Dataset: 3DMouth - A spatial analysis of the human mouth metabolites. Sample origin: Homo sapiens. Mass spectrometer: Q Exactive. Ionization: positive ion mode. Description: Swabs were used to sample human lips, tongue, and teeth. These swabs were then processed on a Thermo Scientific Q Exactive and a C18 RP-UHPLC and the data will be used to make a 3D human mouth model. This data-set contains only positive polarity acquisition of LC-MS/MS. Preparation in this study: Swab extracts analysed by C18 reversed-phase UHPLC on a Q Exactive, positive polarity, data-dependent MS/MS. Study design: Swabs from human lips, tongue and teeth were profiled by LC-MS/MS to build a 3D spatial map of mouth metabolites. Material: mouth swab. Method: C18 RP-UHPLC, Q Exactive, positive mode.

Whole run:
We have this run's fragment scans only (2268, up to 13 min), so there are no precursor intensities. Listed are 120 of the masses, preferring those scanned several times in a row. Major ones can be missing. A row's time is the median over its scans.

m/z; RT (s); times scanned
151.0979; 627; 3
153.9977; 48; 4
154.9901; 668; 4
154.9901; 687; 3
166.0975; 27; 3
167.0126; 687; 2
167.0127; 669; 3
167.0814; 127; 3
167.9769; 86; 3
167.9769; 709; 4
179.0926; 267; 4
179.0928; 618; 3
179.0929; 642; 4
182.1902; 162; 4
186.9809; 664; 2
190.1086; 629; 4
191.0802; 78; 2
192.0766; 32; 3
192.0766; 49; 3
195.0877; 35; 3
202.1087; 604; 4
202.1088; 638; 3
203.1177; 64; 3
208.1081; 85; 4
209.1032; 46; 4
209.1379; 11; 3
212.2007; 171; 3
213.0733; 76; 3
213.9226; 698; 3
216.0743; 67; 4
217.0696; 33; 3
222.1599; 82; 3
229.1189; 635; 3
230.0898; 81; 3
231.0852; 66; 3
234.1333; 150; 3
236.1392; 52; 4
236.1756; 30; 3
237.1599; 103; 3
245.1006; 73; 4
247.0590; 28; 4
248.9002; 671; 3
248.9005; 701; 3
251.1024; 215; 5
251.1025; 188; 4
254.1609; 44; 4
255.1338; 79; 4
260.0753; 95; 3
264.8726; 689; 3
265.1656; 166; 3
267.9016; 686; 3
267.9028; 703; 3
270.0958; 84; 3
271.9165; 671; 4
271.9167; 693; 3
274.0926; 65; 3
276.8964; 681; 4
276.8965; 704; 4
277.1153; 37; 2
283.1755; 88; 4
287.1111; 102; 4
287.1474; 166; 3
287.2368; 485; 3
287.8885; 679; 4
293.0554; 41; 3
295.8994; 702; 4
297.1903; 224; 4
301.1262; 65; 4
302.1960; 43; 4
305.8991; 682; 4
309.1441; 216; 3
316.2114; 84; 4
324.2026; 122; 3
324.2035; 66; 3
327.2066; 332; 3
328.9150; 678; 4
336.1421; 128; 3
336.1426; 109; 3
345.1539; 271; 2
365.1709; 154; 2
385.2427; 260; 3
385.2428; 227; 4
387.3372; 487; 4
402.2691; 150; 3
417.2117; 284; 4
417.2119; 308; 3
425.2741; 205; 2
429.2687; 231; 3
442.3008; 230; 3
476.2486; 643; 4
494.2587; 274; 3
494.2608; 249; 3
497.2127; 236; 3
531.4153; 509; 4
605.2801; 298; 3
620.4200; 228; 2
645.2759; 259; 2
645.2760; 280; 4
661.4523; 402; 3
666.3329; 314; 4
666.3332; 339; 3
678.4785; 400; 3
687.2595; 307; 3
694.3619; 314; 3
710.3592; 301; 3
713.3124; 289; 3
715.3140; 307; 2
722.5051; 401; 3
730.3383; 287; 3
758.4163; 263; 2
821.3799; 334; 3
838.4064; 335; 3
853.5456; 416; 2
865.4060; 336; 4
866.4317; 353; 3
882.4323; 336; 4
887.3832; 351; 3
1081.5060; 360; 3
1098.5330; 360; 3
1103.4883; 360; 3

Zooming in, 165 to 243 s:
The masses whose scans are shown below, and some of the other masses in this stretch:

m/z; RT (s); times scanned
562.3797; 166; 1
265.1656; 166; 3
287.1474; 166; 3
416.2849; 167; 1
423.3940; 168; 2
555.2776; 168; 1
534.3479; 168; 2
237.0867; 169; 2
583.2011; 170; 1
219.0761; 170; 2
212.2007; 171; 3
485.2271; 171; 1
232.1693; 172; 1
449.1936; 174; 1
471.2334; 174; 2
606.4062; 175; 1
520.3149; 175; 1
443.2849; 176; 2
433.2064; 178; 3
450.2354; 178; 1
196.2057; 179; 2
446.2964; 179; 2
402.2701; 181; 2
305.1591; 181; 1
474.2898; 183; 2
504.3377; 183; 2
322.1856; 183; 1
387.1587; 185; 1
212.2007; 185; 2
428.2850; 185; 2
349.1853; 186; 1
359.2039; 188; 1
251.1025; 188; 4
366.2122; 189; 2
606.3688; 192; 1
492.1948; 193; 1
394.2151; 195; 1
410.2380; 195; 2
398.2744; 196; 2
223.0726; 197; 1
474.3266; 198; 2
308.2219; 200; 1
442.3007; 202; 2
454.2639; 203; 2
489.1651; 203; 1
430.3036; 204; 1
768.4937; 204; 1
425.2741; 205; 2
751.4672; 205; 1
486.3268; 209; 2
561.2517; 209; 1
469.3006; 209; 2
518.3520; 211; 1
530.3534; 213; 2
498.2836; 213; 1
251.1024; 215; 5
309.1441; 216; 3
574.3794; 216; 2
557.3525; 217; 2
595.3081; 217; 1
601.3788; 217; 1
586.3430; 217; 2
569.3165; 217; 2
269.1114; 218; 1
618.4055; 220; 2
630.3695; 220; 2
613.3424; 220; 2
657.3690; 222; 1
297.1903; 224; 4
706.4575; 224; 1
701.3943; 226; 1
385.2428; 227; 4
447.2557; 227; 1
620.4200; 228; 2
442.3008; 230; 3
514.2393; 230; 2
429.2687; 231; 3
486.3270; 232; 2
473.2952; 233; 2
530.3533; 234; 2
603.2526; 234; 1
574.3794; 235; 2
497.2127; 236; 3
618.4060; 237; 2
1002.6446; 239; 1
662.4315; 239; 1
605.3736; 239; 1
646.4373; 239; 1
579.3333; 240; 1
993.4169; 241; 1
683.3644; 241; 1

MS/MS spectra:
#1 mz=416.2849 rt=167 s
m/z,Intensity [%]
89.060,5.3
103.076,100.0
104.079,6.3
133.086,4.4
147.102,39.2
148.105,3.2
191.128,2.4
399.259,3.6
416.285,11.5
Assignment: Likely COCCOCCOCCOCCOCCOCCOCCOCCOC (C18H38O9, [M+NH4]+). Likely class: Organooxygen compounds.
Possible structures for C18H38O9 [M+NH4]+ (probability):
COCCOCCOCCOCCOCCOCCOCCOCCOC: 0.79
none of these: 0.21
Assigned peaks:
416.285 C18H42NO9+ precursor
147.102 C7H15O3+ from *CCOCCOCCOC
103.076 C5H11O2+ from *CCOCCOC
89.060 C4H9O2+ from *COCCOC

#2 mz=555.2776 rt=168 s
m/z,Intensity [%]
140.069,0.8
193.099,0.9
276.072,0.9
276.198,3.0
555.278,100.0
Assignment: The ion is C23H48KO12+. This ion alone may not settle the call.

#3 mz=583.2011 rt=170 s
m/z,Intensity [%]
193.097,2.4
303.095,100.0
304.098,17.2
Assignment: Candidate ion formulas, none certain: C22H35N2O16+ 0.11.

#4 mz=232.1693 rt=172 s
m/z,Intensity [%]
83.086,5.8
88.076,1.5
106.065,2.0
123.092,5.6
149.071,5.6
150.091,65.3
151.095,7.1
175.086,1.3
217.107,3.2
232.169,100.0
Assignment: Ion C15H22NO+, likely [M+H]+ of C15H21NO; structure open.
Assigned peaks:
232.169 C15H22NO+ precursor
150.091 C9H12NO+ (C6H10 lost)
83.086 C6H11+ (C9H11NO lost)

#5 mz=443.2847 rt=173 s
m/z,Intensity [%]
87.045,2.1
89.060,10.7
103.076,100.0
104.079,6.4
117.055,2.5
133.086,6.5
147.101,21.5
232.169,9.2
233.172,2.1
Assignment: Tentatively COCCOCCOCCOCCOCCOCCOCCOCCOCCOC (C20H42O10, [M+H]+). Likely class: Organooxygen compounds.
Possible structures for C20H42O10 [M+H]+ (probability):
COCCOCCOCCOCCOCCOCCOCCOCCOCCOC: 0.57
none of these: 0.43
Assigned peaks:
147.101 C7H15O3+
103.076 C5H11O2+
89.060 C4H9O2+

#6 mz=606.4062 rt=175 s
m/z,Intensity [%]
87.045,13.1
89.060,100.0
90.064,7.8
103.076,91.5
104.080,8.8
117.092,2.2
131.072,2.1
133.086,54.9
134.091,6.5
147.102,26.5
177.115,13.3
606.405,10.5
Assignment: Ion C27H60NO13+, likely [M+NH4]+ of C27H56O13; structure open. Likely class: Organooxygen compounds.
Possible structures for C27H56O13 [M+NH4]+ (probability):
CCOCCOCCOCCOCCOCCOCCOCCOCCOCCOCCOCCOCCOC: 0.40
CCCOCCOCCOCCOCCOCCOCCOCCOCCOCCOCCOCCOCCO: 0.06
none of these: 0.54
Assigned peaks:
606.405 C27H60NO13+ precursor
147.102 C7H15O3+
103.076 C5H11O2+
89.060 C4H9O2+
87.045 C4H7O2+

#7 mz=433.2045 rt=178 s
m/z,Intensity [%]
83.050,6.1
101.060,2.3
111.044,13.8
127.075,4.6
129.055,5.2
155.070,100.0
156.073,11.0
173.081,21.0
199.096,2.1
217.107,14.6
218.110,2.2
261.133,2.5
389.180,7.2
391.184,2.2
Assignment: Tentatively 1,4,7,14,17,20-hexaoxacyclohexacosane-8,13,21,26-tetrone, O=C1CCCCC(=O)OCCOCCOC(=O)CCCCC(=O)OCCOCCO1 (C20H32O10, [M+H]+). Likely class: Carboxylic acids and derivatives.
Possible structures for C20H32O10 [M+H]+ (probability):
1,4,7,14,17,20-hexaoxacyclohexacosane-8,13,21,26-tetrone, O=C1CCCCC(=O)OCCOCCOC(=O)CCCCC(=O)OCCOCCO1: 0.67
none of these: 0.33
Assigned peaks:
389.180 C18H29O9+ (C2H4O lost)
217.107 C10H17O5+
173.081 C8H13O4+
129.055 C6H9O3+
127.075 C7H11O2+
111.044 C6H7O2+
83.050 C5H7O+

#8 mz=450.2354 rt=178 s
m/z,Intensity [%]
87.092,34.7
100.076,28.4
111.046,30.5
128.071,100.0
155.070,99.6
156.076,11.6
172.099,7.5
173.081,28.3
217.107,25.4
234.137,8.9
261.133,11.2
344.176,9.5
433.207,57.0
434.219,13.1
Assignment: Tentative composition C20H36NO10+.
Assigned peaks:
433.207 C20H33O10+ (NH3 lost)
261.133 C12H21O6+ (C8H15NO4 lost)
217.107 C10H17O5+
173.081 C8H13O4+
172.099 C8H14NO3+
111.046 C6H7O2+

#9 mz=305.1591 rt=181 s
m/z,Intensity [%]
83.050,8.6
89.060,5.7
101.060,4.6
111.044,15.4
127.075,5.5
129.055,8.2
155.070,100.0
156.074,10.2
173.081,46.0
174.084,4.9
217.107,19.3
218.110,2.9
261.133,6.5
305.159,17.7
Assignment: Ion C14H25O7+, likely [M+H]+ of C14H24O7; structure open.
Possible structures (probability):
1,4,7,10,13-pentaoxacyclononadecane-14,19-dione, O=C1CCCCC(=O)OCCOCCOCCOCCO1 as [M+H]+: 0.37
bis[2-(2-hydroxyethoxy)ethyl] hexanedioate, O=C(CCCCC(=O)OCCOCCO)OCCOCCO as [M+H-H2O]+: 0.08
none of these: 0.55
Assigned peaks:
305.159 C14H25O7+ precursor
261.133 C12H21O6+ (C2H4O lost)
217.107 C10H17O5+ (C4H8O2 lost)
173.081 C8H13O4+ (C6H12O3 lost)
129.055 C6H9O3+ (C8H16O4 lost)
127.075 C7H11O2+ (C7H14O5 lost)
111.044 C6H7O2+ (C8H18O5 lost)
101.060 C5H9O2+
89.060 C4H9O2+
83.050 C5H7O+

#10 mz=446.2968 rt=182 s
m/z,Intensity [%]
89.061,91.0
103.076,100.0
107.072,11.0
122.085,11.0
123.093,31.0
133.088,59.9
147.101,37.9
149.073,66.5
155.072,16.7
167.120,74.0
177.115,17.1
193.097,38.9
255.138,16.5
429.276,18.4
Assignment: Ion C19H44NO10+, likely [M+NH4]+ of C19H40O10; structure open. This scan alone may not settle the call.
Assigned peaks:
147.101 C7H15O3+
107.072 C4H11O3+
103.076 C5H11O2+
89.061 C4H9O2+

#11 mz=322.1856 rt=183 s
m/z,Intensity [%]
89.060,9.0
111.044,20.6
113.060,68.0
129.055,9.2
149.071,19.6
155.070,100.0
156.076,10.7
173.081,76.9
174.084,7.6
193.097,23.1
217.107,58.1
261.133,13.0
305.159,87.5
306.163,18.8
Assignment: Elutes with scan 9, and together they fit one molecule, C14H24O7, as [M+H]+ there and [M+NH4]+ here. Tentatively 1,4,7,10,13-pentaoxacyclononadecane-14,19-dione, O=C1CCCCC(=O)OCCOCCOCCOCCO1 (C14H24O7, [M+NH4]+).
Possible structures for C14H24O7 [M+NH4]+ (probability):
1,4,7,10,13-pentaoxacyclononadecane-14,19-dione, O=C1CCCCC(=O)OCCOCCOCCOCCO1: 0.50
none of these: 0.50
Assigned peaks:
305.159 C14H25O7+ (NH3 lost)
261.133 C12H21O6+ (C2H7NO lost)
217.107 C10H17O5+ (C4H11NO2 lost)
173.081 C8H13O4+ (C6H15NO3 lost)
129.055 C6H9O3+ (C8H19NO4 lost)
113.060 C6H9O2+
111.044 C6H7O2+
89.060 C4H9O2+

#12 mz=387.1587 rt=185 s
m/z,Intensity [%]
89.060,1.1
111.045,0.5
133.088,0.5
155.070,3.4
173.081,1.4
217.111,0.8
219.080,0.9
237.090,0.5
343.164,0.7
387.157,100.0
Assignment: Tentative composition C20H23N2O6+.
Assigned peaks:
387.157 C20H23N2O6+ precursor
343.164 C19H23N2O4+ (CO2 lost)
237.090 C16H13O2+ (C4H10N2O4 lost)
219.080 C16H11O+ (C4H12N2O5 lost)
173.081 C8H13O4+
111.045 C6H7O2+
89.060 C4H9O2+

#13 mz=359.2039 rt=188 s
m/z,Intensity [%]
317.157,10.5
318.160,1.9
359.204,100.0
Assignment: Ion C16H32NaO7+, likely [M+Na]+ of C16H32O7; structure open. This scan alone may not settle the call.
Possible structures for C16H32O7 [M+Na]+ (probability):
C=CCOCCOCCOCCOCCOCCOCCOC: 0.20
none of these: 0.80
Assigned peaks:
359.204 C16H32NaO7+ precursor
317.157 C13H26NaO7+ (C3H6 lost)

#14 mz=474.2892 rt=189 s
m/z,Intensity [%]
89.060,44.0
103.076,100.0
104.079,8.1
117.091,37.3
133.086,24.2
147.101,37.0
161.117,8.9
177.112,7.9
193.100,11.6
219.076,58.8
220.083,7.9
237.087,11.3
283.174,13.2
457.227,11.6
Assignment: Tentative composition C20H44NO11+.
Assigned peaks:
283.174 C12H27O7+ (C8H17NO4 lost)
220.083 C8H14NO6+
193.100 C15H13+
177.112 C8H17O4+
161.117 C8H17O3+
147.101 C7H15O3+
117.091 C6H13O2+
103.076 C5H11O2+
89.060 C4H9O2+

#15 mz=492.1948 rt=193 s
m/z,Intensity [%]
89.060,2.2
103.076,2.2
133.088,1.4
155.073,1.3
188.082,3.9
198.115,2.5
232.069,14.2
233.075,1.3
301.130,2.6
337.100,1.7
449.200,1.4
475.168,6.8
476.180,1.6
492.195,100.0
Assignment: Neutral losses: NH3 to 475.168. Small ions: 89.060 C4H9O2+. Often a marker: 89.060 (polyethylene glycol unit); isomers are possible. Candidate ion formulas, none certain: C21H31N3NaO9+ 0.43.

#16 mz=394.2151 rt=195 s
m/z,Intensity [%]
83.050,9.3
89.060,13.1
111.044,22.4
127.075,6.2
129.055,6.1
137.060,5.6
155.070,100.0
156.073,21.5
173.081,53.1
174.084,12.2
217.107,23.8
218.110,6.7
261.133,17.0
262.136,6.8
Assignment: Ion C18H33O9+, likely [M+H]+ of C18H32O9; structure open. What was isolated is the M+1 isotope of that ion.

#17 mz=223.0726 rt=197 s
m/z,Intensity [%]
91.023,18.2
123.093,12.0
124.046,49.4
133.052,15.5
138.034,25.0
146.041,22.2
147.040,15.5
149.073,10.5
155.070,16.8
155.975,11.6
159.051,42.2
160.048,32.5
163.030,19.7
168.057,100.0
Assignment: Neutral losses: C2H2O3 to 149.073. Small ions: 123.093 C7H11N2+.

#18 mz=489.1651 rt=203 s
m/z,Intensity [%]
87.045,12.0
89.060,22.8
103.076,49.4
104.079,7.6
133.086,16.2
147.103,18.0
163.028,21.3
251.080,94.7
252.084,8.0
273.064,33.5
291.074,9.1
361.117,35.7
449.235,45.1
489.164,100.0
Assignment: Small ions: 89.060 C4H9O2+, 87.045 C4H7O2+. Often a marker: 89.060 (polyethylene glycol unit); isomers are possible.

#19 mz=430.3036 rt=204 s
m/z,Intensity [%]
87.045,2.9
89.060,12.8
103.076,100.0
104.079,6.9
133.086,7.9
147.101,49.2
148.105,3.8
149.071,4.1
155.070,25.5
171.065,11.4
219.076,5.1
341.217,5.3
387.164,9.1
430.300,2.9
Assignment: Tentative composition C19H44NO9+.
Assigned peaks:
430.300 C19H44NO9+ precursor
341.217 C15H33O8+ (C4H11NO lost)
171.065 C8H11O4+
147.101 C7H15O3+
103.076 C5H11O2+
89.060 C4H9O2+

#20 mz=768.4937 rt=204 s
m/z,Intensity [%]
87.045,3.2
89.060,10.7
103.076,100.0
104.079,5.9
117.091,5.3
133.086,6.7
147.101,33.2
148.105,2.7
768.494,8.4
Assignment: Tentatively COCCOCCOCCOCCOCCOCCOCCOCCOCCOCCOCCOCCOCCOCCOCCOCCOC (C34H70O17, [M+NH4]+). Likely class: Organooxygen compounds.
Possible structures for C34H70O17 [M+NH4]+ (probability):
COCCOCCOCCOCCOCCOCCOCCOCCOCCOCCOCCOCCOCCOCCOCCOCCOC: 0.64
none of these: 0.36
Assigned peaks:
768.494 C34H74NO17+ precursor
147.101 C7H15O3+
117.091 C6H13O2+
103.076 C5H11O2+
89.060 C4H9O2+

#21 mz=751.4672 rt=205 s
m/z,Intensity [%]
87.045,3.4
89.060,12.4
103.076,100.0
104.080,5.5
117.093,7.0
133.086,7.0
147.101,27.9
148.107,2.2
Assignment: Comes out with scan 20, and the two masses fit one molecule, C34H70O17, as [M+NH4]+ there and [M+H]+ here. So this ion is probably C34H71O17+.
Possible structures for C34H70O17 [M+H]+ (probability):
COCCOCCOCCOCCOCCOCCOCCOCCOCCOCCOCCOCCOCCOCCOCCOCCOC: 0.46
none of these: 0.54
Assigned peaks:
147.101 C7H15O3+
117.093 C6H13O2+
103.076 C5H11O2+
89.060 C4H9O2+

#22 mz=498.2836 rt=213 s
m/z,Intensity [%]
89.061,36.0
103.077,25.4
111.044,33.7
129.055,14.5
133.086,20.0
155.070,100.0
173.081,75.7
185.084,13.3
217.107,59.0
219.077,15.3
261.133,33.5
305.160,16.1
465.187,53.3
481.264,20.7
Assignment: Small ions: 103.077 C5H11O2+, 89.061 C4H9O2+. Often a marker: 89.061 (polyethylene glycol unit); isomers are possible.

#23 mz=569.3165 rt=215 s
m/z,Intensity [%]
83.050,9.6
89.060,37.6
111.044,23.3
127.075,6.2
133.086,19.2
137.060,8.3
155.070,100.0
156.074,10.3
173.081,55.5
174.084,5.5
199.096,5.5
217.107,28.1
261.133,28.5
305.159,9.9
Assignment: Ion C26H49O13+, likely [M+H]+ of C26H48O13; structure open.
Assigned peaks:
305.159 C14H25O7+
261.133 C12H21O6+
217.107 C10H17O5+
199.096 C10H15O4+
173.081 C8H13O4+
137.060 C8H9O2+
127.075 C7H11O2+
111.044 C6H7O2+
89.060 C4H9O2+
83.050 C5H7O+

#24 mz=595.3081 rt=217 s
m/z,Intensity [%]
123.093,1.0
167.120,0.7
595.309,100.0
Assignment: The ion is C26H52KO12+. This ion alone may not settle the call.

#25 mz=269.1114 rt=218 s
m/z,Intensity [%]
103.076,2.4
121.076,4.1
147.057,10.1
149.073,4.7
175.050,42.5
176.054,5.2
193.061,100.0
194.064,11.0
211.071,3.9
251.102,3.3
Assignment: Tentative composition C12H17N2O5+. This ion alone may not settle the call.
Assigned peaks:
193.061 C9H9N2O3+ (C3H8O2 lost)
175.050 C9H7N2O2+
121.076 C7H9N2+ (C5H8O5 lost)

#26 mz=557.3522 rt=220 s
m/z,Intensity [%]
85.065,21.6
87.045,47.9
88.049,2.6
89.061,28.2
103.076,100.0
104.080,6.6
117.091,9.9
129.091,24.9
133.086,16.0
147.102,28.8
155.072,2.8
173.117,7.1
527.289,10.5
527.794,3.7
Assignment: Tentatively C=CCOCCOCCOCCOCCOCCOCCOCCOCCOCCOCCOCCOC (C26H52O12, [M+H]+). Likely class: Organooxygen compounds.
Possible structures for C26H52O12 [M+H]+ (probability):
C=CCOCCOCCOCCOCCOCCOCCOCCOCCOCCOCCOCCOC: 0.61
COCCOCCOCCOCCOCCOCCOCCOCCOCCOCCOC1CCCCO1: 0.06
C=COCCCOCCOCCOCCOCCOCCOCCOCCOCCOCCOCCOC: 0.03
none of these: 0.30
Assigned peaks:
173.117 C9H17O3+
147.102 C7H15O3+
129.091 C7H13O2+
117.091 C6H13O2+
103.076 C5H11O2+
89.061 C4H9O2+
87.045 C4H7O2+
85.065 C5H9O+

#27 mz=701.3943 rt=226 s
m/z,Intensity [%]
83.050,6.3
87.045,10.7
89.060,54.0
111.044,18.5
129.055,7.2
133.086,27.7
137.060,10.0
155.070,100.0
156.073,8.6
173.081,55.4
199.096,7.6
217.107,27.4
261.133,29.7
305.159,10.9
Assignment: Tentative composition C32H61O16+.
Assigned peaks:
305.159 C14H25O7+
261.133 C12H21O6+
217.107 C10H17O5+
199.096 C10H15O4+
173.081 C8H13O4+
137.060 C8H9O2+
129.055 C6H9O3+
111.044 C6H7O2+
89.060 C4H9O2+
87.045 C4H7O2+
83.050 C5H7O+

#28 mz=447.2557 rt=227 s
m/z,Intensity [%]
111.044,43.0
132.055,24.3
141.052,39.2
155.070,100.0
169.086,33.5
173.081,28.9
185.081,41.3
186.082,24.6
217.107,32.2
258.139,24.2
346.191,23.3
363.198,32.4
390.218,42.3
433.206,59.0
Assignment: Ion C20H40NaO9+, likely [M+Na]+ of C20H40O9; structure open. This scan alone may not settle the call.
Assigned peaks:
363.198 C15H32NaO8+ (C5H8O lost)
185.081 C9H13O4+
173.081 C8H13O4+
169.086 C9H13O3+
141.052 C5H10NaO3+
111.044 C6H7O2+

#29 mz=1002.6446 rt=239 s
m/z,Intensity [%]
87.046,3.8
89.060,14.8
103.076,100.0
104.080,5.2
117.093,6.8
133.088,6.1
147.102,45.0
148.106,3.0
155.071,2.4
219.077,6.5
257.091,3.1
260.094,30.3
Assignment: Small ions: 117.093 C6H13O2+, 89.060 C4H9O2+.

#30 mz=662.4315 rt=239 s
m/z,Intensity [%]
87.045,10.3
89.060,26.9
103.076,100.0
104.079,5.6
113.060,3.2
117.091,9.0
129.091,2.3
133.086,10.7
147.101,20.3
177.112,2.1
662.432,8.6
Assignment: Ion C30H64NO14+, likely [M+NH4]+ of C30H60O14; structure open. Likely class: Organooxygen compounds.
Assigned peaks:
662.432 C30H64NO14+ precursor
147.101 C7H15O3+
117.091 C6H13O2+
103.076 C5H11O2+
89.060 C4H9O2+
87.045 C4H7O2+

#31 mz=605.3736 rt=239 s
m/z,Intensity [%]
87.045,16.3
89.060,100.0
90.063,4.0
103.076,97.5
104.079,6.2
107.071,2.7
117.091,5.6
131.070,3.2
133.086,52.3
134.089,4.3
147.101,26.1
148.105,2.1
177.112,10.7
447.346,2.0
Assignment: The ion is C27H57O14+. Likely class: Organooxygen compounds.
Assigned peaks:
177.112 C8H17O4+
147.101 C7H15O3+
117.091 C6H13O2+
103.076 C5H11O2+
89.060 C4H9O2+
87.045 C4H7O2+

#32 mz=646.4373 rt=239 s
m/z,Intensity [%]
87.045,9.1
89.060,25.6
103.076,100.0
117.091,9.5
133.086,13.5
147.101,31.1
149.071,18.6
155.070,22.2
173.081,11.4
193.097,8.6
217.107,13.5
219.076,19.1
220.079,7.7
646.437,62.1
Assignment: Ion C30H64NO13+, likely [M+NH4]+ of C30H60O13; structure open.
Assigned peaks:
646.437 C30H64NO13+ precursor
217.107 C10H17O5+
173.081 C8H13O4+
147.101 C7H15O3+
117.091 C6H13O2+
103.076 C5H11O2+
89.060 C4H9O2+
87.045 C4H7O2+

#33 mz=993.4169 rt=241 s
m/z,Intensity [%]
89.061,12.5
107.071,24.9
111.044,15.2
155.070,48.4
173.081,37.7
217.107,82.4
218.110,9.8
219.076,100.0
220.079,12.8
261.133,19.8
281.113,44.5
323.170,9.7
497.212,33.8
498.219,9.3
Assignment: Small ions: 107.071 C4H11O3+, 89.061 C4H9O2+.

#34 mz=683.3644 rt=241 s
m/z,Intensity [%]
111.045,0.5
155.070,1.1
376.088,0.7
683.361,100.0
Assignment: Elutes with scan 30, and together they fit one molecule, C30H60O14, as [M+NH4]+ there and [M+K]+ here. The ion is then C30H60KO14+.
Assigned peaks:
683.361 C30H60KO14+ precursor
111.045 C6H7O2+

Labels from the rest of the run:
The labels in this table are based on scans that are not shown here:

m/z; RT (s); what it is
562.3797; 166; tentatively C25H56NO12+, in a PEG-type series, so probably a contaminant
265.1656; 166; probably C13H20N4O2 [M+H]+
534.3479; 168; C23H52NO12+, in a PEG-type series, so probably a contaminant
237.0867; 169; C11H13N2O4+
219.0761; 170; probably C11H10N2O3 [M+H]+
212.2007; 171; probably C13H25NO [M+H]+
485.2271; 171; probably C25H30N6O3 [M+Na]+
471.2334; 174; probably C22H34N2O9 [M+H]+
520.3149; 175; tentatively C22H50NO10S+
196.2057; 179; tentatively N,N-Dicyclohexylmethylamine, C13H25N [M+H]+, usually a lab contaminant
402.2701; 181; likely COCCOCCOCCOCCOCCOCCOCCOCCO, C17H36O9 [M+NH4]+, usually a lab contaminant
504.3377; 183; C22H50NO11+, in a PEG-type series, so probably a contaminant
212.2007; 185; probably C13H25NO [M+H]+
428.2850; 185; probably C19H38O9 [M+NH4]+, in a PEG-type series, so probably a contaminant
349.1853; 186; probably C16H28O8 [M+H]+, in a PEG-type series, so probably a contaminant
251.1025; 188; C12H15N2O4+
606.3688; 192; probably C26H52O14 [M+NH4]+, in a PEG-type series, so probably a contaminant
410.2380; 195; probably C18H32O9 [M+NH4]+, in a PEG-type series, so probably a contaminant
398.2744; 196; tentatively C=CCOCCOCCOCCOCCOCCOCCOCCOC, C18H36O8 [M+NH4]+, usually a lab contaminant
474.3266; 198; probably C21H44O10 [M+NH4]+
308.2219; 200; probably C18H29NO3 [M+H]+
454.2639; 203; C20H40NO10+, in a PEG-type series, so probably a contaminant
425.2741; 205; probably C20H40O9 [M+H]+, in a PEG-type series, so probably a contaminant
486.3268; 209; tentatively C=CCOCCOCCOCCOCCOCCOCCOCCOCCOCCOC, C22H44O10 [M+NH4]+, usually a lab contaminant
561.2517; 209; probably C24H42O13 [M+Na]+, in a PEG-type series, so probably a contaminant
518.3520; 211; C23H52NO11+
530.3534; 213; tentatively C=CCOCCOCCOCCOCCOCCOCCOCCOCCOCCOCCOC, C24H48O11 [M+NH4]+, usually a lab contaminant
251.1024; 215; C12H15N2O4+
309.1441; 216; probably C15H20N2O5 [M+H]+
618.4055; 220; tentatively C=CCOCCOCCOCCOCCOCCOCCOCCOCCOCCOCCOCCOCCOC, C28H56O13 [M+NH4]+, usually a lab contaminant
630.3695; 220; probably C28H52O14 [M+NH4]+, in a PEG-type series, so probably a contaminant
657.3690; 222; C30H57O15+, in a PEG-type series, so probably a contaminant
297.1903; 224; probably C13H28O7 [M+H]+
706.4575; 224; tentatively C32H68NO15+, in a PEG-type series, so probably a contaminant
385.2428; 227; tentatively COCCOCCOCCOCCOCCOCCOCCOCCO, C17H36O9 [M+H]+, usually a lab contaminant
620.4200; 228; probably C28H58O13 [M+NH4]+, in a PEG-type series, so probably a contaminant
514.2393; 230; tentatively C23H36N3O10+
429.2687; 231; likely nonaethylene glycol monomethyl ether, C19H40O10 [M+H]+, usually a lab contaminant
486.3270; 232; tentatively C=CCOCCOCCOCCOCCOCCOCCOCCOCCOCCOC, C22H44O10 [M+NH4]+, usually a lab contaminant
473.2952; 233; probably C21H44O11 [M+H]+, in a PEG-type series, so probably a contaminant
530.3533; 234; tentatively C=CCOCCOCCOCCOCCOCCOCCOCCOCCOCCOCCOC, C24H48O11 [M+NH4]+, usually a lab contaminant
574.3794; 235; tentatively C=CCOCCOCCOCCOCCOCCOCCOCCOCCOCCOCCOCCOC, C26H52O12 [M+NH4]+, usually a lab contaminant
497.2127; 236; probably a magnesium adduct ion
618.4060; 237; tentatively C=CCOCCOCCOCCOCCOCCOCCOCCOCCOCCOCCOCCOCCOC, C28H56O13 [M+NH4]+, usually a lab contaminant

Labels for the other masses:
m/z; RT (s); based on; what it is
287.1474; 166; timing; probably [M+Na]+ of the molecule that gives 265.1656 (C13H20N4O2)
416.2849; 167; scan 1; likely COCCOCCOCCOCCOCCOCCOCCOCCOC, C18H38O9 [M+NH4]+, usually a lab contaminant
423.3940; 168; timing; probably [2M+H]+ of the molecule that gives 212.2007 (C13H25NO)
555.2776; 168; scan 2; probably C23H48KO12+
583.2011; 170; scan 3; unknown
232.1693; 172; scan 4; probably C15H21NO [M+H]+
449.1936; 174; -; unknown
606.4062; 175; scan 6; probably C27H56O13 [M+NH4]+, in a PEG-type series, so probably a contaminant
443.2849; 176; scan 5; tentatively COCCOCCOCCOCCOCCOCCOCCOCCOCCOC, C20H42O10 [M+H]+, usually a lab contaminant
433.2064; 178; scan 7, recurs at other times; tentatively 1,4,7,14,17,20-hexaoxacyclohexacosane-8,13,21,26-tetrone, C20H32O10 [M+H]+, usually a lab contaminant (perhaps background, or a peak's tail)
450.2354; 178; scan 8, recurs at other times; tentatively C20H36NO10+ (perhaps background, or a peak's tail)
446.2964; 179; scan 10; probably C19H40O10 [M+NH4]+, in a PEG-type series, so probably a contaminant
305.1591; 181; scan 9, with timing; probably [M+H]+ of the molecule that gives 322.1856 (C14H24O7), usually a lab contaminant
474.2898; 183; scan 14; tentatively C20H44NO11+, in a PEG-type series, so probably a contaminant
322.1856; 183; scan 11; tentatively 1,4,7,10,13-pentaoxacyclononadecane-14,19-dione, C14H24O7 [M+NH4]+, usually a lab contaminant
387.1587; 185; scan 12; tentatively C20H23N2O6+
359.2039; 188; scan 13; probably C16H32O7 [M+Na]+
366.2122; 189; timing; probably [M+NH4]+ of the molecule that gives 349.1853 (C16H28O8), in a PEG-type series, so probably a contaminant
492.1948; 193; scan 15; unknown
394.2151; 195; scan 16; perhaps an isotope peak of C18H33O9+
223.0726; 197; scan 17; unknown
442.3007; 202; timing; probably [M+NH4]+ of the molecule that gives 425.2741 (C20H40O9), in a PEG-type series, so probably a contaminant
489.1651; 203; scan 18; unknown
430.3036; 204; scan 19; tentatively C19H44NO9+
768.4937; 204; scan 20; tentatively COCCOCCOCCOCCOCCOCCOCCOCCOCCOCCOCCOCCOCCOCCOCCOCCOC, C34H70O17 [M+NH4]+, usually a lab contaminant
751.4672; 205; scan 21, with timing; probably [M+H]+ of the molecule that gives 768.4937 (C34H70O17), usually a lab contaminant
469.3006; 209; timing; probably [M+H]+ of the molecule that gives 486.3268 (tentatively C=CCOCCOCCOCCOCCOCCOCCOCCOCCOCCOC), usually a lab contaminant
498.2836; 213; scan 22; unknown
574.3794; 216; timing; probably [M+NH4]+ of the molecule that gives 557.3525 (tentatively C=CCOCCOCCOCCOCCOCCOCCOCCOCCOCCOCCOCCOC), usually a lab contaminant
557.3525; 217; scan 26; tentatively C=CCOCCOCCOCCOCCOCCOCCOCCOCCOCCOCCOCCOC, C26H52O12 [M+H]+, usually a lab contaminant
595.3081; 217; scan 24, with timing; probably [M+K]+ of the molecule that gives 557.3525 (tentatively C=CCOCCOCCOCCOCCOCCOCCOCCOCCOCCOCCOCCOC), usually a lab contaminant
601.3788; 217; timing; probably [M+H]+ of the molecule that gives 618.4055 (tentatively C=CCOCCOCCOCCOCCOCCOCCOCCOCCOCCOCCOCCOCCOC), usually a lab contaminant
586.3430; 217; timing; probably [M+NH4]+ of the molecule that gives 569.3165 (C26H48O13), in a PEG-type series, so probably a contaminant
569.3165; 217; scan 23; probably C26H48O13 [M+H]+, in a PEG-type series, so probably a contaminant
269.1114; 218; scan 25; tentatively C12H17N2O5+
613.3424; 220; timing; probably [M+H]+ of the molecule that gives 630.3695 (C28H52O14), in a PEG-type series, so probably a contaminant
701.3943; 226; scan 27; tentatively C32H61O16+, in a PEG-type series, so probably a contaminant
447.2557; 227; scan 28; probably C20H40O9 [M+Na]+
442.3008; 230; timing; probably [M+NH4]+ of the molecule that gives 447.2557 (C20H40O9)
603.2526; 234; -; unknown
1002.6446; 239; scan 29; unknown
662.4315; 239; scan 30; probably C30H60O14 [M+NH4]+, in a PEG-type series, so probably a contaminant
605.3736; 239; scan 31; C27H57O14+, in a PEG-type series, so probably a contaminant
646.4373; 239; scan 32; probably C30H60O13 [M+NH4]+, in a PEG-type series, so probably a contaminant
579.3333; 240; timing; probably [M+Na]+ of the molecule that gives 574.3794 (tentatively C=CCOCCOCCOCCOCCOCCOCCOCCOCCOCCOCCOCCOC), usually a lab contaminant
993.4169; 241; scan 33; unknown
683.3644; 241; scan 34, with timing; probably [M+K]+ of the molecule that gives 662.4315 (C30H60O14), in a PEG-type series, so probably a contaminant

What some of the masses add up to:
- At 166 s, 2 masses probably come from one molecule, C13H20N4O2: 265.1656 [M+H]+ and 287.1474 [M+Na]+.
- At 171 s, 2 masses probably come from one molecule, C13H25NO: 212.2007 [M+H]+ and 423.3940 [2M+H]+.
- At 183 s, 2 masses probably come from one molecule, tentatively 1,4,7,10,13-pentaoxacyclononadecane-14,19-dione (C14H24O7), usually a lab contaminant: 322.1856 [M+NH4]+ and 305.1591 [M+H]+.
- At 186 s, 2 masses probably come from one molecule, C16H28O8, in a PEG-type series, so probably a contaminant: 349.1853 [M+H]+ and 366.2122 [M+NH4]+.
- At 204 s, 2 masses probably come from one molecule, tentatively COCCOCCOCCOCCOCCOCCOCCOCCOCCOCCOCCOCCOCCOCCOCCOCCOC (C34H70O17), usually a lab contaminant: 768.4937 [M+NH4]+ and 751.4672 [M+H]+.
- At 205 s, 2 masses probably come from one molecule, C20H40O9, in a PEG-type series, so probably a contaminant: 425.2741 [M+H]+ and 442.3007 [M+NH4]+.
- At 209 s, 2 masses probably come from one molecule, tentatively C=CCOCCOCCOCCOCCOCCOCCOCCOCCOCCOC (C22H44O10), usually a lab contaminant: 486.3268 [M+NH4]+ and 469.3006 [M+H]+.
- At 217 s, 3 masses probably come from one molecule, tentatively C=CCOCCOCCOCCOCCOCCOCCOCCOCCOCCOCCOCCOC (C26H52O12), usually a lab contaminant: 557.3525 [M+H]+, 574.3794 [M+NH4]+ and 595.3081 [M+K]+.
- At 217 s, 2 masses probably come from one molecule, C26H48O13, in a PEG-type series, so probably a contaminant: 569.3165 [M+H]+ and 586.3430 [M+NH4]+.
- At 220 s, 2 masses probably come from one molecule, tentatively C=CCOCCOCCOCCOCCOCCOCCOCCOCCOCCOCCOCCOCCOC (C28H56O13), usually a lab contaminant: 618.4055 [M+NH4]+ and 601.3788 [M+H]+.
- At 220 s, 2 masses probably come from one molecule, C28H52O14, in a PEG-type series, so probably a contaminant: 630.3695 [M+NH4]+ and 613.3424 [M+H]+.
- At 227 s, 2 masses probably come from one molecule, C20H40O9: 447.2557 [M+Na]+ and 442.3008 [M+NH4]+.
- At 235 s, 2 masses probably come from one molecule, tentatively C=CCOCCOCCOCCOCCOCCOCCOCCOCCOCCOCCOCCOC (C26H52O12), usually a lab contaminant: 574.3794 [M+NH4]+ and 579.3333 [M+Na]+.
- At 239 s, 2 masses probably come from one molecule, C30H60O14, in a PEG-type series, so probably a contaminant: 662.4315 [M+NH4]+ and 683.3644 [M+K]+.